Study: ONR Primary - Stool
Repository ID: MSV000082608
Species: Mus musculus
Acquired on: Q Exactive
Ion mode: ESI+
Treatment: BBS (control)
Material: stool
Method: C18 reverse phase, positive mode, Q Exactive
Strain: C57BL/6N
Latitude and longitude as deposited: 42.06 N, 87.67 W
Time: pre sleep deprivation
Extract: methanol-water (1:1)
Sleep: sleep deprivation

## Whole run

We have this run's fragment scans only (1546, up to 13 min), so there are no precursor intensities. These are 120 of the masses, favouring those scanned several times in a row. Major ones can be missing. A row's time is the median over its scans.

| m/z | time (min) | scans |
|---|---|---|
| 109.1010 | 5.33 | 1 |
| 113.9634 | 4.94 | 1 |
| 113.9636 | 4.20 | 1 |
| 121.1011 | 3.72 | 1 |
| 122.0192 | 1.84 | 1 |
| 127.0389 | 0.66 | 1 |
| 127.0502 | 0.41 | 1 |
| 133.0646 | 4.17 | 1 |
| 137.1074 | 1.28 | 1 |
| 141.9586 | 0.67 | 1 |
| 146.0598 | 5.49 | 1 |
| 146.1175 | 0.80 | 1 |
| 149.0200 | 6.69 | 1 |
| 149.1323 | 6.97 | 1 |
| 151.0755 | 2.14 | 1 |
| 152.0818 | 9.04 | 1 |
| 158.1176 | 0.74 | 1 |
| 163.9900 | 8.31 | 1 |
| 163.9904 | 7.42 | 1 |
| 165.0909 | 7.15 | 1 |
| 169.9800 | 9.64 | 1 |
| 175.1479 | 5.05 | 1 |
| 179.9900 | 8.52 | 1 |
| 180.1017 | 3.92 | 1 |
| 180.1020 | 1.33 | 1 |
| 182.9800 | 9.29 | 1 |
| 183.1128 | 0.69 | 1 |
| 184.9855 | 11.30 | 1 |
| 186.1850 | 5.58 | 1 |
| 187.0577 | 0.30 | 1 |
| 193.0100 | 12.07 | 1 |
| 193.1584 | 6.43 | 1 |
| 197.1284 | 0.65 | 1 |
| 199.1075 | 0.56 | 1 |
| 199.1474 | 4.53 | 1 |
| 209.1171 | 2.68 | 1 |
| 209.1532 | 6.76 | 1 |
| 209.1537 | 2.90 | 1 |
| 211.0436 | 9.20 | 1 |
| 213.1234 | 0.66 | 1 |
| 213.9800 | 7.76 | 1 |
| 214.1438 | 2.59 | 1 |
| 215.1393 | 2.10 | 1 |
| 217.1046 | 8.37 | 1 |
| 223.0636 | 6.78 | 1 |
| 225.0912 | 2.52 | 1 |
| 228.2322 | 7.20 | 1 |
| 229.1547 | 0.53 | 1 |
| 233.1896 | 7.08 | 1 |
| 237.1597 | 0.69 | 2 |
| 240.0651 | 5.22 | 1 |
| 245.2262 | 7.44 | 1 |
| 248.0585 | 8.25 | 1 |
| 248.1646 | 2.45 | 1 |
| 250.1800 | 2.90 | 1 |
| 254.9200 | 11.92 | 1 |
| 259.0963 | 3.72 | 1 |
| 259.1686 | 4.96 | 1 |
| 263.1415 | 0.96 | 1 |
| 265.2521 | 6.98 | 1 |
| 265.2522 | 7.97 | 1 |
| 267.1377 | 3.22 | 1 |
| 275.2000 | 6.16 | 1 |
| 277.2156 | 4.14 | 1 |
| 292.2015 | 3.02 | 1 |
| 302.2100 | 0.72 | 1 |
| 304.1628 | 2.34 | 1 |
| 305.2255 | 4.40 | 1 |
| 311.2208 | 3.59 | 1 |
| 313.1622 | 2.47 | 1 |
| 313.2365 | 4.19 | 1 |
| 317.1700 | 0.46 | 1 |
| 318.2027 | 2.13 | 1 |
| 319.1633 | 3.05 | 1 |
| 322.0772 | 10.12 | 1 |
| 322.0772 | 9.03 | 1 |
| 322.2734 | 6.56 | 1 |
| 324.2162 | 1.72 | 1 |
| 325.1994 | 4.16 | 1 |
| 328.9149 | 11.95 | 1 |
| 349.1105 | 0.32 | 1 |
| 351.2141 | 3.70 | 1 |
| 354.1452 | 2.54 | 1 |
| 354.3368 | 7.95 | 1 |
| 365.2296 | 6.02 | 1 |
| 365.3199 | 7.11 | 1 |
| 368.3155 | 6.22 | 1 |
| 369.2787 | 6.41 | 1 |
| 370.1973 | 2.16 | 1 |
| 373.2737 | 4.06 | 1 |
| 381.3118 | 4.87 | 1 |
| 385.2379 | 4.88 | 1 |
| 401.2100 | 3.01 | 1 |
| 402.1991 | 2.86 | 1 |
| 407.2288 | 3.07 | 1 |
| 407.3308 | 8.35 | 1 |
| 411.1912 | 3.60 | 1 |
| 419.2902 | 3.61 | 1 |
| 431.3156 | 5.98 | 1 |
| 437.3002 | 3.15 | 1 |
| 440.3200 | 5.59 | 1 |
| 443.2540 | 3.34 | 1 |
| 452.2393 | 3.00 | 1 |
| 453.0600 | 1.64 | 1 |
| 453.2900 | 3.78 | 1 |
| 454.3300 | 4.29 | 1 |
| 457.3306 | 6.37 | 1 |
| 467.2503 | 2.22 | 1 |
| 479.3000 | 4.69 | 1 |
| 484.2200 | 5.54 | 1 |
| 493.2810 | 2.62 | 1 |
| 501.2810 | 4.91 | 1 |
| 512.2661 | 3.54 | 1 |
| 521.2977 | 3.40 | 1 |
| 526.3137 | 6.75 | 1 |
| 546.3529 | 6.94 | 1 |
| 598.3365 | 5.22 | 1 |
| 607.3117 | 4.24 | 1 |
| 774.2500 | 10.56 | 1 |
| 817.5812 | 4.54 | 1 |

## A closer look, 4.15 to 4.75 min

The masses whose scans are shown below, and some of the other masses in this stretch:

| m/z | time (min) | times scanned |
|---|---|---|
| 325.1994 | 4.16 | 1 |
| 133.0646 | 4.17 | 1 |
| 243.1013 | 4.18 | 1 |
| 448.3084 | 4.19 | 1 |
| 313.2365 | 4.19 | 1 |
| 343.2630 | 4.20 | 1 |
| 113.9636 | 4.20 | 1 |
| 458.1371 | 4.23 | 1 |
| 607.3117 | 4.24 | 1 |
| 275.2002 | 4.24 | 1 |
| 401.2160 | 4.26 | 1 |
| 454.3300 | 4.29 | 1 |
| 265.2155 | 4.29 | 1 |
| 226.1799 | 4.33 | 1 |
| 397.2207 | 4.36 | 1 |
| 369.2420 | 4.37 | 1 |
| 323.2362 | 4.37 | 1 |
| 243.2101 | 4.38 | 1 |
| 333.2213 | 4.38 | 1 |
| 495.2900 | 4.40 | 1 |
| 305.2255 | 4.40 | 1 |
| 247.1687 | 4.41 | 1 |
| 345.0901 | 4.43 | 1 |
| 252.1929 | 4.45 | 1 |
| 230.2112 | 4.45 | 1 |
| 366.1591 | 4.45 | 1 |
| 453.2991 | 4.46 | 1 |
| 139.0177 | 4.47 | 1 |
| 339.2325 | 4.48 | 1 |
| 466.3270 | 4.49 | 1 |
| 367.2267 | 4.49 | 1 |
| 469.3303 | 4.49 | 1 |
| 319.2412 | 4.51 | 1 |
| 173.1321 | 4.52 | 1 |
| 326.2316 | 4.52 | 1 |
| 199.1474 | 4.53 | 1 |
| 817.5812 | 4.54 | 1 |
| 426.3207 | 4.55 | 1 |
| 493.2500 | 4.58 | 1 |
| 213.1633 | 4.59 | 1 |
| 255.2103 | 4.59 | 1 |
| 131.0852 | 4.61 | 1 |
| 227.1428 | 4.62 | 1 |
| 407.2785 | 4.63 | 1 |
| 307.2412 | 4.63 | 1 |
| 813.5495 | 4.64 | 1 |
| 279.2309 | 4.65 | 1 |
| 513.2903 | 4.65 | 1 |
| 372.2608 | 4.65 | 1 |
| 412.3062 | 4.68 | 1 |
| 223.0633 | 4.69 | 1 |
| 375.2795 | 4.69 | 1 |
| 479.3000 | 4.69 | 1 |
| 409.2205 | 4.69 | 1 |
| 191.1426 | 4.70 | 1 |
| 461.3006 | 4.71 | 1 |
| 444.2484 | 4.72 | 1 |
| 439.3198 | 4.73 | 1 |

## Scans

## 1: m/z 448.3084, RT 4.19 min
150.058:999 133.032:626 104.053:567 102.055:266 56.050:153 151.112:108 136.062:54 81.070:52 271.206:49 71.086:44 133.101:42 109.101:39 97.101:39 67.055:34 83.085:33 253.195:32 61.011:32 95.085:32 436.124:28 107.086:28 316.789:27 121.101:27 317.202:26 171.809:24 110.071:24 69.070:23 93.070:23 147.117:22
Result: Level 4: C23H45NO5S | [M+H]+.
Fragment ions:
  151.112 C10H15O+
  150.058 C5H12NO2S+
  133.101 C10H13+
  133.032 C5H9O2S+
  104.053 C4H10NS+
  102.055 C4H8NO2+
  81.070 C6H9+
  71.086 C5H11+
  56.050 C3H6N+

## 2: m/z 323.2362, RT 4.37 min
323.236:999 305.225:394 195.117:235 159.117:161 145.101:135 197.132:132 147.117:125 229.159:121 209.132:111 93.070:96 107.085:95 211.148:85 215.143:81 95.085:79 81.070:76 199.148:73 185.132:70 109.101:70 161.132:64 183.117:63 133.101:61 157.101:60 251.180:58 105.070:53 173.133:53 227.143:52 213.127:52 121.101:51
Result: The ion is C23H31O+. (p = 0.98).
Fragment ions:
  323.236 C23H31O+ precursor
  305.225 C23H29+ (H2O lost)
  251.180 C19H23+ (C4H8O lost)
  229.159 C16H21O+ (C7H10 lost)
  227.143 C16H19O+ (C7H12 lost)
  215.143 C15H19O+
  213.127 C15H17O+
  211.148 C16H19+
  209.132 C16H17+
  199.148 C15H19+
  197.132 C15H17+
  195.117 C15H15+
  185.132 C14H17+
  183.117 C14H15+
  173.133 C13H17+
  161.132 C12H17+
  159.117 C12H15+
  157.101 C12H13+
  147.117 C11H15+
  145.101 C11H13+
  133.101 C10H13+
  121.101 C9H13+
  109.101 C8H13+
  107.085 C8H11+
  105.070 C8H9+
  95.085 C7H11+
  93.070 C7H9+
  81.070 C6H9+

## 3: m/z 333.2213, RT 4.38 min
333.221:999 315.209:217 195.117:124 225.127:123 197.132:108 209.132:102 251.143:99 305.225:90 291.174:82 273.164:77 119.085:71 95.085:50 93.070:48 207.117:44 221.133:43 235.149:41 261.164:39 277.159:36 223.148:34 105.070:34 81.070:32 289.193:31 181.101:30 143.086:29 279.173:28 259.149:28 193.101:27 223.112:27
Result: Ion formula probably C24H29O+. (p = 0.80).
Fragment ions:
  333.221 C24H29O+ precursor
  291.174 C21H23O+ (C3H6 lost)
  279.173 C20H23O+ (C4H6 lost)
  277.159 C20H21O+ (C4H8 lost)
  273.164 C21H21+ (C3H8O lost)
  261.164 C20H21+ (C4H8O lost)
  259.149 C20H19+ (C4H10O lost)
  251.143 C18H19O+ (C6H10 lost)
  235.149 C18H19+ (C6H10O lost)
  225.127 C16H17O+
  223.148 C17H19+
  223.112 C16H15O+
  221.133 C17H17+
  209.132 C16H17+
  207.117 C16H15+
  197.132 C15H17+
  195.117 C15H15+
  193.101 C15H13+
  181.101 C14H13+
  143.086 C11H11+
  119.085 C9H11+
  105.070 C8H9+
  95.085 C7H11+
  93.070 C7H9+
  81.070 C6H9+

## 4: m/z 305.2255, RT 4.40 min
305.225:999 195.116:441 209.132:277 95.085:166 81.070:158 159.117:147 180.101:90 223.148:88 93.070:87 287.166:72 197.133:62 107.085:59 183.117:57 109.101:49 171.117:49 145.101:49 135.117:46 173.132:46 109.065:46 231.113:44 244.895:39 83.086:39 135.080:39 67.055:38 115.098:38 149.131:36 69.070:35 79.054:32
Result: Ion formula probably C23H29+. This ion alone may not settle the call. (p = 0.89).
Fragment ions:
  305.225 C23H29+ precursor
  223.148 C17H19+ (C6H10 lost)
  209.132 C16H17+ (C7H12 lost)
  197.133 C15H17+
  195.116 C15H15+
  183.117 C14H15+
  173.132 C13H17+
  171.117 C13H15+
  159.117 C12H15+
  149.131 C11H17+
  145.101 C11H13+
  135.117 C10H15+
  109.101 C8H13+
  107.085 C8H11+
  95.085 C7H11+
  93.070 C7H9+
  83.086 C6H11+
  81.070 C6H9+
  79.054 C6H7+
  69.070 C5H9+
  67.055 C5H7+

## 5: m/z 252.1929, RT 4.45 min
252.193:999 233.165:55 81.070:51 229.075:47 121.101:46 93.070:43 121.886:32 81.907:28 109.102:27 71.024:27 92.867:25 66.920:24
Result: The ion is C13H27NNaO2+. This ion alone may not settle the call.

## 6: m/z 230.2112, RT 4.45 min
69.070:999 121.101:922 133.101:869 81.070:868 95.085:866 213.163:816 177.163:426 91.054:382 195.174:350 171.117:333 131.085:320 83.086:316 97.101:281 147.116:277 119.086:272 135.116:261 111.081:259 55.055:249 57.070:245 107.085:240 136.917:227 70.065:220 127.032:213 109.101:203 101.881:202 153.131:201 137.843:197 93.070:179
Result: The ion is C13H28NO2+. (p = 1.00).
Fragment ions:
  195.174 C13H23O+ (H2O + NH3 lost)
  177.163 C13H21+ (2 H2O + NH3 lost)
  135.116 C10H15+
  121.101 C9H13+
  119.086 C9H11+
  111.081 C7H11O+
  109.101 C8H13+
  107.085 C8H11+
  97.101 C7H13+
  95.085 C7H11+
  93.070 C7H9+
  91.054 C7H7+
  83.086 C6H11+
  81.070 C6H9+
  69.070 C5H9+
  57.070 C4H9+
  55.055 C4H7+

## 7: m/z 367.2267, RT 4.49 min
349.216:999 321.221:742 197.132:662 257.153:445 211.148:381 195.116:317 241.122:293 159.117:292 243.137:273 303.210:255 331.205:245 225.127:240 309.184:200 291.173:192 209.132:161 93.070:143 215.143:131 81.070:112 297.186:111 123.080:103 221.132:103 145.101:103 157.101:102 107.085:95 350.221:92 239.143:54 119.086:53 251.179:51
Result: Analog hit: Dehydrocholic acid | CC(CCC(=O)O)C1CCC2C3C(=O)CC4CC(=O)CCC4(C)C3CC(=O)C12C | [M+H-H2O]+ | delta -18.0106 | -H2O. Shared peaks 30, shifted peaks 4. That gives C24H31O3+. Treat the relationship as a lead only.
Fragment ions:
  349.216 C24H29O2+ (H2O lost)
  331.205 C24H27O+ (2 H2O lost)
  321.221 C23H29O+ (CH2O2 lost)
  309.184 C21H25O2+ (C3H6O lost)
  303.210 C23H27+ (CH2O2 + H2O lost)
  291.173 C21H23O+ (C3H8O2 lost)
  257.153 C17H21O2+
  251.179 C19H23+
  241.122 C16H17O2+
  239.143 C17H19O+
  225.127 C16H17O+
  221.132 C17H17+
  211.148 C16H19+
  209.132 C16H17+
  197.132 C15H17+
  195.116 C15H15+
  159.117 C12H15+
  157.101 C12H13+
  145.101 C11H13+
  119.086 C9H11+
  107.085 C8H11+
  93.070 C7H9+

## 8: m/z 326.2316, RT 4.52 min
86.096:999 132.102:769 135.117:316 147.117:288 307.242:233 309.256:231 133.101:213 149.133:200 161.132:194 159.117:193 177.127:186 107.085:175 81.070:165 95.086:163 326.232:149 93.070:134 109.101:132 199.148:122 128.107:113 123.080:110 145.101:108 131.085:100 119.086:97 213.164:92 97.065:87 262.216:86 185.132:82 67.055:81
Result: The ion is C18H32NO4+. (p = 1.00). Class: Carboxylic acids and derivatives.
Fragment ions:
  326.232 C18H32NO4+ precursor
  262.216 C17H28NO+ (CH2O2 + H2O lost)
  213.164 C16H21+
  199.148 C15H19+
  177.127 C12H17O+
  161.132 C12H17+
  159.117 C12H15+
  149.133 C11H17+
  147.117 C11H15+
  145.101 C11H13+
  135.117 C10H15+
  133.101 C10H13+
  132.102 C6H14NO2+
  131.085 C10H11+
  128.107 C7H14NO+
  123.080 C8H11O+
  119.086 C9H11+
  109.101 C8H13+
  107.085 C8H11+
  97.065 C6H9O+
  95.086 C7H11+
  93.070 C7H9+
  86.096 C5H12N+
  81.070 C6H9+
  67.055 C5H7+
Chance of each structure for C18H31NO4 [M+H]+:
  N-<9,10-dihydrojasmonoyl>-(S)-isoleucine, CCCCCC1C(=O)CCC1CC(=O)NC(C(=O)O)C(C)CC (21%)
  other (79%)

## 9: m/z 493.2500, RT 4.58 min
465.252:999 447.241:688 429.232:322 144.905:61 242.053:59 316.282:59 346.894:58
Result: Formula candidates: C32H33N2O3+, score 0.27. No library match.

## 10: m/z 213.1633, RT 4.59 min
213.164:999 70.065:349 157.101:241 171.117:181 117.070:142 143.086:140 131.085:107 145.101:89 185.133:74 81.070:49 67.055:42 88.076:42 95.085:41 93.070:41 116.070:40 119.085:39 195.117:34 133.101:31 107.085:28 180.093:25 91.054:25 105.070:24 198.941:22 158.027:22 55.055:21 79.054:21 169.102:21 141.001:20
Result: Neutral losses: C2H4 to 185.133, C3H6 to 171.117, C4H8 to 157.101, C5H8 to 145.101. Fragments with one fitting formula: 171.117 C13H15+, 169.102 C13H13+, 157.101 C12H13+, 145.101 C11H13+, 143.086 C11H11+, 133.101 C10H13+, 131.085 C10H11+, 119.085 C9H11+, 117.070 C9H9+, 107.085 C8H11+, 105.070 C8H9+, 95.085 C7H11+, 93.070 C7H9+, 91.054 C7H7+, 81.070 C6H9+, 79.054 C6H7+, 67.055 C5H7+, 55.055 C4H7+. Formula: undetermined. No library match.

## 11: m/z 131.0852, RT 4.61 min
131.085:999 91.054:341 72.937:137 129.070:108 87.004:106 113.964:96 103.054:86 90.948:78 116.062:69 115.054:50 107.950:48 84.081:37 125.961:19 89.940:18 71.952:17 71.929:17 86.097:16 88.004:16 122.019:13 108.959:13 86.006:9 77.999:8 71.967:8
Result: Neutral losses: C2H4 to 103.054. Fragments with one fitting formula: 129.070 C10H9+, 115.054 C9H7+, 103.054 C8H7+, 91.054 C7H7+. Formula: undetermined. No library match.

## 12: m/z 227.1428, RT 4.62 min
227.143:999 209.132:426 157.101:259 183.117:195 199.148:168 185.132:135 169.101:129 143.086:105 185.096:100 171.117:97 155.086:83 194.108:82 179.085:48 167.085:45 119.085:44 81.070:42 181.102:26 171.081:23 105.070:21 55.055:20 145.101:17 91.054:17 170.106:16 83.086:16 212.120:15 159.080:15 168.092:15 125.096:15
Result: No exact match. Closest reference: Dehydrocostus lactone, C=C1C(=O)OC2C1CCC(=C)C1CCC(=C)C12 ([M+H-H2O]+ 213.1274), shifted by +14.0157 (+CH2). (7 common, 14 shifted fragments) That gives C16H19O+. Reads as one more CH2 (methylated form or homolog). Treat the relationship as a lead only.
Fragment ions:
  227.143 C16H19O+ precursor
  209.132 C16H17+ (H2O lost)
  199.148 C15H19+ (CO lost)
  194.108 C15H14+•
  185.132 C14H17+ (C2H2O lost)
  185.096 C13H13O+ (C3H6 lost)
  183.117 C14H15+ (C2H4O lost)
  181.102 C14H13+ (C2H6O lost)
  179.085 C14H11+
  171.117 C13H15+ (C3H4O lost)
  171.081 C12H11O+ (C4H8 lost)
  169.101 C13H13+ (C3H6O lost)
  167.085 C13H11+ (C3H8O lost)
  159.080 C11H11O+ (C5H8 lost)
  157.101 C12H13+ (C4H6O lost)
  155.086 C12H11+ (C4H8O lost)
  145.101 C11H13+ (C5H6O lost)
  143.086 C11H11+ (C5H8O lost)
  119.085 C9H11+
  105.070 C8H9+
  81.070 C6H9+
  55.055 C4H7+

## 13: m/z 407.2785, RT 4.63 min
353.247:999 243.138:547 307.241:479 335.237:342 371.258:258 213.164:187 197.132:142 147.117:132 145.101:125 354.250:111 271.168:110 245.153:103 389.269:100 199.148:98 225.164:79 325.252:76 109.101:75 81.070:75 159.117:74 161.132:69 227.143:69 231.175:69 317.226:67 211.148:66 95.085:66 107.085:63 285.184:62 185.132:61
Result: 3-alpha-7-beta-12-keto, C24H38O5, [M+H]+, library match (level 2). SMILES CC(CCC(=O)O)C1CCC2C3C(O)CC4CC(O)CCC4(C)C3CC(=O)C12C. (Lipids and lipid-like molecules > Steroids and steroid derivatives).
Fragment ions:
  389.269 C24H37O4+ (H2O lost)
  371.258 C24H35O3+ (2 H2O lost)
  353.247 C24H33O2+ (3 H2O lost)
  335.237 C24H31O+
  325.252 C23H33O+
  317.226 C24H29+
  307.241 C23H31+
  245.153 C16H21O2+
  231.175 C16H23O+
  213.164 C16H21+
  211.148 C16H19+
  199.148 C15H19+
  197.132 C15H17+
  185.132 C14H17+
  161.132 C12H17+
  159.117 C12H15+
  147.117 C11H15+
  145.101 C11H13+
  109.101 C8H13+
  107.085 C8H11+
  95.085 C7H11+
  81.070 C6H9+

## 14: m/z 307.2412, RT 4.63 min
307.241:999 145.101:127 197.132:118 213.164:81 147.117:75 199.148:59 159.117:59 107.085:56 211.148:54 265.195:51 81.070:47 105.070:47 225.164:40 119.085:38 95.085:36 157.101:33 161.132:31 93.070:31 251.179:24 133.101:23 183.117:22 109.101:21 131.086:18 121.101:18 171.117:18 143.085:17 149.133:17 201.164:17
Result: Ion formula probably C23H31+. This ion alone may not settle the call. (p = 0.72).
Fragment ions:
  307.241 C23H31+ precursor
  265.195 C20H25+ (C3H6 lost)
  251.179 C19H23+ (C4H8 lost)
  225.164 C17H21+ (C6H10 lost)
  213.164 C16H21+ (C7H10 lost)
  211.148 C16H19+ (C7H12 lost)
  201.164 C15H21+
  199.148 C15H19+
  197.132 C15H17+
  183.117 C14H15+
  171.117 C13H15+
  161.132 C12H17+
  159.117 C12H15+
  157.101 C12H13+
  149.133 C11H17+
  147.117 C11H15+
  145.101 C11H13+
  143.085 C11H11+
  133.101 C10H13+
  131.086 C10H11+
  121.101 C9H13+
  119.085 C9H11+
  109.101 C8H13+
  107.085 C8H11+
  105.070 C8H9+
  95.085 C7H11+
  93.070 C7H9+
  81.070 C6H9+

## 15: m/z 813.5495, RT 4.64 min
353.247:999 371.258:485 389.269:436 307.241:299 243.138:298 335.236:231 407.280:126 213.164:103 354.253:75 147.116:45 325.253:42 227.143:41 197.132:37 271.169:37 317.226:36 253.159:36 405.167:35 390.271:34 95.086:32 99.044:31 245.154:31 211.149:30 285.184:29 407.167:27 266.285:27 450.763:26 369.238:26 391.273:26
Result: Comes out with scan 13, and the two masses fit one molecule, C24H38O5, as [M+H]+ there and [2M+H]+ here. So this ion is probably C48H77O10+.
Fragment ions:
  407.280 C24H39O5+
  389.269 C24H37O4+
  371.258 C24H35O3+
  353.247 C24H33O2+
  335.236 C24H31O+
  325.253 C23H33O+
  307.241 C23H31+
  243.138 C16H19O2+
  227.143 C16H19O+
  213.164 C16H21+
  147.116 C11H15+

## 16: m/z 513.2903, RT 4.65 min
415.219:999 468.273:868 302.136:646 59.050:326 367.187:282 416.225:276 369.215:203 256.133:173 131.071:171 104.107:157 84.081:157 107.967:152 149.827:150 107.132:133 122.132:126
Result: Fragments with one fitting formula: 131.071 C6H11O3+, 104.107 C5H14NO+, 84.081 C5H10N+, 59.050 C3H7O+. Formula: undetermined. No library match.

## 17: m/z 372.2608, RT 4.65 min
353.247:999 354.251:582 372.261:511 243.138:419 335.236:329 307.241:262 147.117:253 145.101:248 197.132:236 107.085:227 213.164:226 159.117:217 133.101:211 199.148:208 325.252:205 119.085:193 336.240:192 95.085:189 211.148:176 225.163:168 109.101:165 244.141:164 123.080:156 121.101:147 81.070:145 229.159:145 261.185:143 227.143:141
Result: The ion is C24H35O3+. What was isolated is the M+1 isotope of that ion. (p = 0.98)

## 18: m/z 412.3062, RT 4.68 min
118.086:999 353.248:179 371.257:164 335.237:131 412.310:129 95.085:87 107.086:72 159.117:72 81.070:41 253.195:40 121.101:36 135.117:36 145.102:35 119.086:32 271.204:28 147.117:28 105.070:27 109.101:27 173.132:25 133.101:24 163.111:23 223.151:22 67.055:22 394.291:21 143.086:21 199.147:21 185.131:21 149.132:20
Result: Ion formula probably C23H42NO5+. A better scan would help confirm this. (p = 0.66).
Fragment ions:
  412.310 C23H42NO5+ precursor
  159.117 C12H15+
  118.086 C5H12NO2+
  107.086 C8H11+
  95.085 C7H11+
  81.070 C6H9+

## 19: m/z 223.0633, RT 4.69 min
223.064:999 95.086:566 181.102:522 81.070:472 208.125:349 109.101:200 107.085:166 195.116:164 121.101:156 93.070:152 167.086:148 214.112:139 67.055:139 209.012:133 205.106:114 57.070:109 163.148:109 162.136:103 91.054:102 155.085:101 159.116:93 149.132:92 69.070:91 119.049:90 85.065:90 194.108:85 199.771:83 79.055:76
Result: Reads as inorganic or metal-containing ion. A better scan would help confirm this. (p = 0.78)

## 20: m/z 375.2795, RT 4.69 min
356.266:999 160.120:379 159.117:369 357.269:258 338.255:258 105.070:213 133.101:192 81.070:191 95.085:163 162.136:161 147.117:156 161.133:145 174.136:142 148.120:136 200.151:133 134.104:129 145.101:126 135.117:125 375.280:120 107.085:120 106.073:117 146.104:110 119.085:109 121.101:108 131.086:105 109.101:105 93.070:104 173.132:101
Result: Fragments with one fitting formula: 173.132 C13H17+, 159.117 C12H15+, 147.117 C11H15+, 145.101 C11H13+, 135.117 C10H15+, 133.101 C10H13+, 131.086 C10H11+, 121.101 C9H13+, 119.085 C9H11+, 109.101 C8H13+, 107.085 C8H11+, 105.070 C8H9+, 95.085 C7H11+, 93.070 C7H9+, 81.070 C6H9+. Formula: undetermined. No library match.

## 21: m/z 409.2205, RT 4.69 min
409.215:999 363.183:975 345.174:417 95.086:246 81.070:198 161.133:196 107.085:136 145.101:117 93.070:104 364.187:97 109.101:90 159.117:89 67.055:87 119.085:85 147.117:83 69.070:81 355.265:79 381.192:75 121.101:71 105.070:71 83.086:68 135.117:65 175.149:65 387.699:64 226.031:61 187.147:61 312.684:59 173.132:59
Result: Fragments with one fitting formula: 173.132 C13H17+, 159.117 C12H15+, 147.117 C11H15+, 145.101 C11H13+, 135.117 C10H15+, 121.101 C9H13+, 119.085 C9H11+, 109.101 C8H13+, 107.085 C8H11+, 105.070 C8H9+, 95.086 C7H11+, 93.070 C7H9+, 83.086 C6H11+, 81.070 C6H9+, 69.070 C5H9+, 67.055 C5H7+. Formula: undetermined. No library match.

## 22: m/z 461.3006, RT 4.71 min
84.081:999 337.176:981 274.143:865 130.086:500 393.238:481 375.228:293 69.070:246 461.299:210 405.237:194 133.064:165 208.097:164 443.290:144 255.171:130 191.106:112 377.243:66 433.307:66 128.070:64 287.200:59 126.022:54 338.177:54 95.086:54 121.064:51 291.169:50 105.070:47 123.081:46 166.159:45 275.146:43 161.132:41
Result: C26H41N2O5+; most likely C26H40N2O5 as [M+H]+. No structure assigned. (p = 0.88).
Fragment ions:
  461.299 C26H41N2O5+ precursor
  443.290 C26H39N2O4+ (H2O lost)
  433.307 C25H41N2O4+ (CO lost)
  405.237 C22H33N2O5+ (C4H8 lost)
  393.238 C21H33N2O5+ (C5H8 lost)
  377.243 C21H33N2O4+ (C5H8O lost)
  375.228 C21H31N2O4+ (C5H10O lost)
  337.176 C17H25N2O5+
  291.169 C16H23N2O3+
  287.200 C19H27O2+
  274.143 C16H20NO3+
  255.171 C13H23N2O3+
  208.097 C11H14NO3+
  191.106 C12H15O2+
  166.159 C11H20N+
  161.132 C12H17+
  133.064 C9H9O+
  130.086 C6H12NO2+
  128.070 C6H10NO2+
  123.081 C8H11O+
  121.064 C8H9O+
  105.070 C8H9+
  95.086 C7H11+
  84.081 C5H10N+
  69.070 C5H9+

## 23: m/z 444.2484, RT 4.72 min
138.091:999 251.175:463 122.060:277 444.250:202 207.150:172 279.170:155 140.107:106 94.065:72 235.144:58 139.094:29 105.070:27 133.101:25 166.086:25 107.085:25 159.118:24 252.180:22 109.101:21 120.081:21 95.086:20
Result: Formula candidates: C24H34N3O5+, score 0.69. Top candidate: [M+H]+ of C24H33N3O5. If C24H34N3O5+: fragment formulas: 279.170 C15H23N2O3+, 251.175 C14H23N2O2+, 235.144 C13H19N2O2+, 207.150 C12H19N2O+, 140.107 C8H14NO+, 138.091 C8H12NO+, 122.060 C7H8NO+, 94.065 C6H8N+. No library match.

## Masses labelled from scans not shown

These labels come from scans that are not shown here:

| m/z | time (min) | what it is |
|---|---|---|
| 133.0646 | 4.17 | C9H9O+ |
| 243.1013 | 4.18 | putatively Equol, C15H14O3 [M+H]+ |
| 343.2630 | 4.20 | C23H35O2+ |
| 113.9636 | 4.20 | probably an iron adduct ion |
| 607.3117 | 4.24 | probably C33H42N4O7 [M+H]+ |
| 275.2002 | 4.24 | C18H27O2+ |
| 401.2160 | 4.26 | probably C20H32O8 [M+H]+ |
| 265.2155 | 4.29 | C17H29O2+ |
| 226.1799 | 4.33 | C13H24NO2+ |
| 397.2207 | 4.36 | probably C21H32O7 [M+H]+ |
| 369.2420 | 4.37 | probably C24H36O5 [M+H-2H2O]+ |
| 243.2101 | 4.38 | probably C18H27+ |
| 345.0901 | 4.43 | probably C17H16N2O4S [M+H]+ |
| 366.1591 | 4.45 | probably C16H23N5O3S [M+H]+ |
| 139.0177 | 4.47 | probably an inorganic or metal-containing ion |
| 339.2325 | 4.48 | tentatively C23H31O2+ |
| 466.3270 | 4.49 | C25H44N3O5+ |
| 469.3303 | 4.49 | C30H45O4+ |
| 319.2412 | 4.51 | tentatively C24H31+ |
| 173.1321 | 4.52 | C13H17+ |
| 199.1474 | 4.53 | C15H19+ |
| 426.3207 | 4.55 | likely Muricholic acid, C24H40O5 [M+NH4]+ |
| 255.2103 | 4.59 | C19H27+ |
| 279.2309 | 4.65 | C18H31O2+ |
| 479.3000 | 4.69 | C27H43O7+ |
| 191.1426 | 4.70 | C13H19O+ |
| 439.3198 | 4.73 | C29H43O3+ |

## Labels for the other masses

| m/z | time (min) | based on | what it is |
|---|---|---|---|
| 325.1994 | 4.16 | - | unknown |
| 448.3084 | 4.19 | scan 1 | probably C23H45NO5S [M+H]+ |
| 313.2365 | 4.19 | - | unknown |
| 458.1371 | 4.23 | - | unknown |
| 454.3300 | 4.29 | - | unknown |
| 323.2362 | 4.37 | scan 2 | C23H31O+ |
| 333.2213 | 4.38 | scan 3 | tentatively C24H29O+ |
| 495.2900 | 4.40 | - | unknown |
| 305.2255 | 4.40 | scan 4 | tentatively C23H29+ |
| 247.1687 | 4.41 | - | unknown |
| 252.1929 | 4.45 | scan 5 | probably C13H27NNaO2+ |
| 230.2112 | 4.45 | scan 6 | C13H28NO2+ |
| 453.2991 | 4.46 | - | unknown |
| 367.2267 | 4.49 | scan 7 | C24H31O3+ |
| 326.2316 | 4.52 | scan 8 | C18H32NO4+ |
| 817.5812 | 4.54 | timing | probably [2M+H]+ of the molecule that gives 426.3207 (likely Muricholic acid) |
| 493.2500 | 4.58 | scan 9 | unknown |
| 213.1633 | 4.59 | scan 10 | unknown |
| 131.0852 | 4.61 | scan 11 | unknown |
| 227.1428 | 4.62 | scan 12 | C16H19O+ |
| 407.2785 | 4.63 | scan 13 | putatively 3-alpha-7-beta-12-keto, C24H38O5 [M+H]+ |
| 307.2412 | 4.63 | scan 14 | tentatively C23H31+ |
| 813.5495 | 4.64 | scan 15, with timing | probably [2M+H]+ of the molecule that gives 407.2785 (putatively 3-alpha-7-beta-12-keto) |
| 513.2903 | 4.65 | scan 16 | unknown |
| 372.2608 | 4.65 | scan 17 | perhaps an isotope peak of C24H35O3+ |
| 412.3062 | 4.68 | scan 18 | tentatively C23H42NO5+ |
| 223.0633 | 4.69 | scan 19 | probably an inorganic or metal-containing ion |
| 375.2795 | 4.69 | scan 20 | unknown |
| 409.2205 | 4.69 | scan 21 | unknown |
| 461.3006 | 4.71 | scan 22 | probably C26H40N2O5 [M+H]+ |
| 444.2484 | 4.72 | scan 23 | unknown |

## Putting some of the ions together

- At 4.55 min, 2 masses probably come from one molecule, likely Muricholic acid (C24H40O5): 426.3207 [M+NH4]+ and 817.5812 [2M+H]+.
- At 4.63 min, 2 masses probably come from one molecule, putatively 3-alpha-7-beta-12-keto (C24H38O5): 407.2785 [M+H]+ and 813.5495 [2M+H]+.